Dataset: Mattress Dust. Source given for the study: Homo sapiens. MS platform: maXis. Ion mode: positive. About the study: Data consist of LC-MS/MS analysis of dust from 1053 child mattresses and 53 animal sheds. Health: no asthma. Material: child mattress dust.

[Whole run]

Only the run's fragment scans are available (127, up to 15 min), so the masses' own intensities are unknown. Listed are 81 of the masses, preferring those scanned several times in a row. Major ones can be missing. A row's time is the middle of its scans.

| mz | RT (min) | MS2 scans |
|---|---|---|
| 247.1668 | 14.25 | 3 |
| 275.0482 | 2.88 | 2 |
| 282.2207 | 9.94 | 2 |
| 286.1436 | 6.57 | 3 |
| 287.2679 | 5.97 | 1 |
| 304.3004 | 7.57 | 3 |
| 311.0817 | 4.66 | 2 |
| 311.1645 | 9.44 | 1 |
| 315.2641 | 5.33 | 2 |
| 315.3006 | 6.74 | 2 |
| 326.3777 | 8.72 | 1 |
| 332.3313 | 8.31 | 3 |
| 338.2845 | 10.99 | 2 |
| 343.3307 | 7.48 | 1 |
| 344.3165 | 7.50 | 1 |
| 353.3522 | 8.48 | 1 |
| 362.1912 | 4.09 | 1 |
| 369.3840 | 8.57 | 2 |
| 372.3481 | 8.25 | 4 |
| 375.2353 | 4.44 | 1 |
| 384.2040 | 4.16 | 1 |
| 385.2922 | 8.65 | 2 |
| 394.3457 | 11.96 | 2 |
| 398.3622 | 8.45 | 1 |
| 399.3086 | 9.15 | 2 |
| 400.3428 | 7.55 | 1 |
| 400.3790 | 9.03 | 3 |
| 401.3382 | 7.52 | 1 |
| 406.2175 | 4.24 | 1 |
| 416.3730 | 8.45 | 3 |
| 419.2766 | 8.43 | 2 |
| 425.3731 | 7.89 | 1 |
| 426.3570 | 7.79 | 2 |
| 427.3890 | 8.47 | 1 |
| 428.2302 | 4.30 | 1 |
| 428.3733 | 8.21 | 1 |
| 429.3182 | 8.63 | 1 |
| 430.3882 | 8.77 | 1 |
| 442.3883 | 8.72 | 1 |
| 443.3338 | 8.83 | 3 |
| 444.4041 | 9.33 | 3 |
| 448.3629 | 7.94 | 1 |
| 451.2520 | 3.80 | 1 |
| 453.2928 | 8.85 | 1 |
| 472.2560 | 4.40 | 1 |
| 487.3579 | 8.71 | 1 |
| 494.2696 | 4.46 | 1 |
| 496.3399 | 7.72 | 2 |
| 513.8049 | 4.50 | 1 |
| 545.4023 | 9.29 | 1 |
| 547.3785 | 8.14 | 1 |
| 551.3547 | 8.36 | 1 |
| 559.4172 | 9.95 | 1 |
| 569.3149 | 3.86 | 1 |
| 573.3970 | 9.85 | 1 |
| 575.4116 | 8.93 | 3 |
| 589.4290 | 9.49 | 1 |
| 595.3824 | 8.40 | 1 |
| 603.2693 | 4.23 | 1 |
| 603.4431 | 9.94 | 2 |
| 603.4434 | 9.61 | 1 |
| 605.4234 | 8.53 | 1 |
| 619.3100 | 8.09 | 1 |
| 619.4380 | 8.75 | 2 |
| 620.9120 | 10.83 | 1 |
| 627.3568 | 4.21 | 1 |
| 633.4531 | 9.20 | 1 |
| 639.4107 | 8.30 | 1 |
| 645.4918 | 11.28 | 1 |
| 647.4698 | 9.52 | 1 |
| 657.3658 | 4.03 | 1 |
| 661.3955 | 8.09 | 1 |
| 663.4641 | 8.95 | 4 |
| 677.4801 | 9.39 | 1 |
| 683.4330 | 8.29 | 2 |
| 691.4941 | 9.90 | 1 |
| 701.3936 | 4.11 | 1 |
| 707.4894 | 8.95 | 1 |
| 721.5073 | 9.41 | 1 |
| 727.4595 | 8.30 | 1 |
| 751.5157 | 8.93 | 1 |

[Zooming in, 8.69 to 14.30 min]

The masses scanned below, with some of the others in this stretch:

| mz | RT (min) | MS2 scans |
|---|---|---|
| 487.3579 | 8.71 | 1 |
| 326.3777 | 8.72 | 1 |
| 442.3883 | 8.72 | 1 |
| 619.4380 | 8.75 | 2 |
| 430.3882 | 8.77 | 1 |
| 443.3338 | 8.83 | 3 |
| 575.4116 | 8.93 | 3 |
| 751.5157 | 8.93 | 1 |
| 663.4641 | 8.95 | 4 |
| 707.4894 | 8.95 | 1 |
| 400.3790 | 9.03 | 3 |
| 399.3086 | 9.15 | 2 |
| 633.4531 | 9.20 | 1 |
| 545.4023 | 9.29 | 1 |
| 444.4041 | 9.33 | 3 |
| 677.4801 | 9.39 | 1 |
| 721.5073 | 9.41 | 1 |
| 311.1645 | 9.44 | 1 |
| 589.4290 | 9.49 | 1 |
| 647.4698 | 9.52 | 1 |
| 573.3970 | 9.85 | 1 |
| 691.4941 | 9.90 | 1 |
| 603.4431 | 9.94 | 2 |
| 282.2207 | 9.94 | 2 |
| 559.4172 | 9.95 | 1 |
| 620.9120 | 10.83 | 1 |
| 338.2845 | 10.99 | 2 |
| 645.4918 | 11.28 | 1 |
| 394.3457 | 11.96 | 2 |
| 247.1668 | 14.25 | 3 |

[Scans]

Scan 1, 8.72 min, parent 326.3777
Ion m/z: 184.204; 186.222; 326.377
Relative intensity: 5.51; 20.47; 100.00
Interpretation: Tentatively Didecyl-dimethylammonium, CCCCCCCCCC[N+](C)(C)CCCCCCCCCC or a related isomer (C22H48N, [M]+). (p = 0.67). Class: Organonitrogen compounds. A better scan would help confirm this.
Fragment ions:
184.204 C12H26N+
186.222 C12H28N+
326.377 C22H48N+ (precursor)

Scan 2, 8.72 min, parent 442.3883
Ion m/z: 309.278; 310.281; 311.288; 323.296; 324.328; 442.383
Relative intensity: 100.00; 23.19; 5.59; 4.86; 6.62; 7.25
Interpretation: Best ion formula, uncertain: C26H52NO4+. A better scan would help confirm this. (p = 0.87).
Fragment ions:
309.278 C20H37O2+
323.296 C21H39O2+
324.328 C21H42NO+

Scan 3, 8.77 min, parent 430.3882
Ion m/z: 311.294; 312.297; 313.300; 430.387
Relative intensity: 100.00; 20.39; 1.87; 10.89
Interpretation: Tentatively bis(2-hydroxyethyl)-methyl-(2-octadecanoyloxyethyl)azanium, CCCCCCCCCCCCCCCCCC(=O)OCC[N+](C)(CCO)CCO or a related isomer (C25H52NO4, [M]+). (p = 0.62).
Fragment ions:
311.294 C20H39O2+
430.387 C25H52NO4+ (precursor)

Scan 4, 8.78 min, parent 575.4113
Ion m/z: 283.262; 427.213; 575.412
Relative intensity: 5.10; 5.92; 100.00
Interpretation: Ion formula C29H60NaO9+; adduct and structure open. This ion alone may not settle the call.

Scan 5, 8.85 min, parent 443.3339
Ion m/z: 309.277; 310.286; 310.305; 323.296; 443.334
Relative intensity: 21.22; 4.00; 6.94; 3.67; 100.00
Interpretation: Ion C23H48NaO6+, likely [M+Na]+ of C23H48O6; structure open. This ion alone may not settle the call. (p = 0.73).
Fragment ions:
323.296 C21H39O2+
443.334 C23H48NaO6+ (precursor)

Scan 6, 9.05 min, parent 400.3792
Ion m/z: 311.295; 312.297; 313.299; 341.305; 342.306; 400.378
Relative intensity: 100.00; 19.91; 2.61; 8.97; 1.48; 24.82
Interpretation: Tentatively 2-hydroxyethyl-dimethyl-(2-octadecanoyloxyethyl)azanium, CCCCCCCCCCCCCCCCCC(=O)OCC[N+](C)(C)CCO or a related isomer (C24H50NO3, [M]+). (p = 0.59).
Fragment ions:
311.295 C20H39O2+ loss of C4H11NO
341.305 C21H41O3+ loss of C3H9N
400.378 C24H50NO3+ (precursor)

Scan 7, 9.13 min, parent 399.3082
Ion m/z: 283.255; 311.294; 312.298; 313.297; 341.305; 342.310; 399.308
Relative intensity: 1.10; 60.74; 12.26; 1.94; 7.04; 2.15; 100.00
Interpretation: Tentatively 2-[2-[2-(2-tridecan-7-yloxyethoxy)ethoxy]ethoxy]ethanol, CCCCCCC(CCCCCC)OCCOCCOCCOCCO or a related isomer (C21H44O5, [M+Na]+). (p = 0.51). Class: Organooxygen compounds. This ion alone may not settle the call.
Fragment ions:
311.294 C20H39O2+
341.305 C21H41O3+
399.308 C21H44NaO5+ (precursor)

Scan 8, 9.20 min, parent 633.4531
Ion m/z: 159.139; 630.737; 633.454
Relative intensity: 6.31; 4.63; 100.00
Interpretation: Ion C32H66NaO10+, likely [M+Na]+ of C32H66O10; structure open. (p = 0.72). Class: Organooxygen compounds. This ion alone may not settle the call.
Fragment ions:
159.139 C9H19O2+
633.454 C32H66NaO10+ (precursor)

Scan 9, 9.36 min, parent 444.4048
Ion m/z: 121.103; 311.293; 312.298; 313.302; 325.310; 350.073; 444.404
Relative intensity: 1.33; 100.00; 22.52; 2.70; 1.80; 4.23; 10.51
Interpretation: Best ion formula, uncertain: C26H54NO4+. (p = 0.68).
Possible structures for C26H54NO4 [M]+ (probability):
CCCCCCCCCCCCCCCCCC(=O)OCC[N+](C)(C)CCOCCO (in silico): 11%
something else: 89%
Fragment ions:
311.293 C20H39O2+
444.404 C26H54NO4+ (precursor)

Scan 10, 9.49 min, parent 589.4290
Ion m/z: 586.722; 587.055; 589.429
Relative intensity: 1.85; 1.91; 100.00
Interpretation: Best ion formula, uncertain: C32H61O9+. A better scan would help confirm this.

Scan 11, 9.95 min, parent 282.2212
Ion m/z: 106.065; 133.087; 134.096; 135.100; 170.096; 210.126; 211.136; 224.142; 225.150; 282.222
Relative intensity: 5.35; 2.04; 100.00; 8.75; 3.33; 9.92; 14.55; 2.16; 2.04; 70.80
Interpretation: Tentatively N-phenyl-4-(2,4,4-trimethylpentan-2-yl)aniline, CC(C)(C)CC(C)(C)c1ccc(Nc2ccccc2)cc1 (C20H27N, [M+H]+). (p = 0.58). Class: Benzene and substituted derivatives.
Possible structures for C20H27N [M+H]+ (probability):
N-phenyl-4-(2,4,4-trimethylpentan-2-yl)aniline, CC(C)(C)CC(C)(C)c1ccc(Nc2ccccc2)cc1: 58%
DBDPA, CC(C)(C)c1ccc(Nc2ccc(C(C)(C)C)cc2)cc1: 10%
4-(2-methylheptan-2-yl)-N-phenylaniline, CCCCCC(C)(C)c1ccc(Nc2ccccc2)cc1: 6%
something else: 26%
Fragment ions:
106.065 C7H8N+
134.096 C9H12N+
210.126 C15H16N+ loss of C5H12
282.222 C20H28N+ (precursor)

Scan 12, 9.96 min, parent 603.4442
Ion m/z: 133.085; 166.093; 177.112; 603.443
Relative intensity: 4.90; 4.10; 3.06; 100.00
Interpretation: Ion C31H64NaO9+, likely [M+Na]+ of C31H64O9; structure open. A better scan would help confirm this. (p = 0.77).
Possible structures for C31H64O9 [M+Na]+ (probability):
CCCCCCCCCCCCCOCCOCCOCCOCCOCCOCCOCCOCCOCC: 12%
CCCCCCCCCCCCCCCOCCOCCOCCOCCOCCOCCOCCOCCO: 4%
CCCCCCCCCCCCOCC(C)OCC(C)OCC(C)OCCOCCOCCOCCOCCO: 3%
something else: 81%

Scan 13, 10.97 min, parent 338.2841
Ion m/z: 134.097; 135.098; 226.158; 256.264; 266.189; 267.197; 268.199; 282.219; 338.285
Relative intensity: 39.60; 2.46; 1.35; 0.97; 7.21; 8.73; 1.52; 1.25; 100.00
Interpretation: [M+H]+ of C24H35N, probably CC(C)(C)CC(C)(C)c1ccc(Nc2ccc(C(C)(C)C)cc2)cc1. (p = 0.75). Class: Benzene and substituted derivatives.
Possible structures for C24H35N [M+H]+ (probability):
CC(C)(C)CC(C)(C)c1ccc(Nc2ccc(C(C)(C)C)cc2)cc1: 75%
something else: 25%
Fragment ions:
134.097 C9H12N+
266.189 C19H24N+ from *C(C)(C)c1ccc(Nc2ccc(C(C)(C)C)cc2)cc1
338.285 C24H36N+ (precursor)

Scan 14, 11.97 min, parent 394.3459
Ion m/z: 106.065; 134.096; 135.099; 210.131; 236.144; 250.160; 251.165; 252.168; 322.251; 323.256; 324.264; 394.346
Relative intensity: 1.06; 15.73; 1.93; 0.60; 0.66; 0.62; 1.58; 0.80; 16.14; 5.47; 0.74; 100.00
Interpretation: Tentatively DODPA, CC(C)(C)CC(C)(C)c1ccc(Nc2ccc(C(C)(C)CC(C)(C)C)cc2)cc1 (C28H43N, [M+H]+). (p = 0.69). Class: Benzene and substituted derivatives.
Possible structures for C28H43N [M+H]+ (probability):
DODPA, CC(C)(C)CC(C)(C)c1ccc(Nc2ccc(C(C)(C)CC(C)(C)C)cc2)cc1: 69%
CCCCCC(C)(C)c1ccc(Nc2ccc(C(C)(C)CCCCC)cc2)cc1: 12%
CCC(C)(C)C(C)(C)c1ccc(Nc2ccc(C(C)(C)C(C)(C)CC)cc2)cc1: 4%
something else: 15%
Fragment ions:
106.065 C7H8N+
134.096 C9H12N+
322.251 C23H32N+ loss of C5H12
394.346 C28H44N+ (precursor)

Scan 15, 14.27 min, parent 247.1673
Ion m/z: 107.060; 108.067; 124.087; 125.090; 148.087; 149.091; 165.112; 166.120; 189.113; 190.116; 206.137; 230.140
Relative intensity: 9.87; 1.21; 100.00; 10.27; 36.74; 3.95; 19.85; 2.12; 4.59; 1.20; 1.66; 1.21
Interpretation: Best ion formula, uncertain: C12H19N6+. (p = 0.74).
Fragment ions:
107.060 C6H7N2+
124.087 C6H10N3+
148.087 C8H10N3+ loss of C4H9N3
165.112 C8H13N4+ loss of C4H6N2
189.113 C10H13N4+ loss of C2H6N2

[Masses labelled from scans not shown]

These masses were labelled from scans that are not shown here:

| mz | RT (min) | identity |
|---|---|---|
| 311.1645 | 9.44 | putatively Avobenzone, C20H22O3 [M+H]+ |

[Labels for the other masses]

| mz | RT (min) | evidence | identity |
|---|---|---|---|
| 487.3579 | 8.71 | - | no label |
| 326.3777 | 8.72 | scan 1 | tentatively Didecyl-dimethylammonium or an isomer, C22H48N [M]+, usually a lab contaminant |
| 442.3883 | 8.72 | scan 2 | tentatively C26H52NO4+ |
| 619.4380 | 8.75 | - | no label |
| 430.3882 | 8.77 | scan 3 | tentatively bis(2-hydroxyethyl)-methyl-(2-octadecanoyloxyethyl)azanium or an isomer, C25H52NO4 [M]+, usually a lab contaminant |
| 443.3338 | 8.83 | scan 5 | probably C23H48O6 [M+Na]+ |
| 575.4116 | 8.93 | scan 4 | probably C29H60NaO9+ |
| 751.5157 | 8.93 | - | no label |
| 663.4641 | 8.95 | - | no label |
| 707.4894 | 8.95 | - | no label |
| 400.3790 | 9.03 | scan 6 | tentatively 2-hydroxyethyl-dimethyl-(2-octadecanoyloxyethyl)azanium or an isomer, C24H50NO3 [M]+, usually a lab contaminant |
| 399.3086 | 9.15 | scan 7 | tentatively 2-[2-[2-(2-tridecan-7-yloxyethoxy)ethoxy]ethoxy]ethanol or an isomer, C21H44O5 [M+Na]+, usually a lab contaminant |
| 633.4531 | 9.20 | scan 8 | probably C32H66O10 [M+Na]+, in a PEG-type series, so probably a contaminant |
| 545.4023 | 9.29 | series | likely an ethoxylated polymer, in a series 44.026 Da apart in neutral mass |
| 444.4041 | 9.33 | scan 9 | tentatively C26H54NO4+ |
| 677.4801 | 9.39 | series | likely an ethoxylated polymer, in a series 44.026 Da apart in neutral mass |
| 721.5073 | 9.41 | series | likely an ethoxylated polymer, in a series 44.026 Da apart in neutral mass |
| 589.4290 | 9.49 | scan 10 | tentatively C32H61O9+, in a PEG-type series, so probably a contaminant |
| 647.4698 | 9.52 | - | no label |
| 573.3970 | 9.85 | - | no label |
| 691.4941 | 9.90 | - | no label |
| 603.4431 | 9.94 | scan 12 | probably C31H64O9 [M+Na]+ |
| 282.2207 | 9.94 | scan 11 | tentatively N-phenyl-4-(2,4,4-trimethylpentan-2-yl)aniline, C20H27N [M+H]+, usually a lab contaminant |
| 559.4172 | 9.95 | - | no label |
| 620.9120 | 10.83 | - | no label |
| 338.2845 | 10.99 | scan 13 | likely CC(C)(C)CC(C)(C)c1ccc(Nc2ccc(C(C)(C)C)cc2)cc1, C24H35N [M+H]+, usually a lab contaminant |
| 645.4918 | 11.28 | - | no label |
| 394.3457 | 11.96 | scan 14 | tentatively DODPA, C28H43N [M+H]+, usually a lab contaminant |
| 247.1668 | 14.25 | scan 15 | tentatively C12H19N6+ |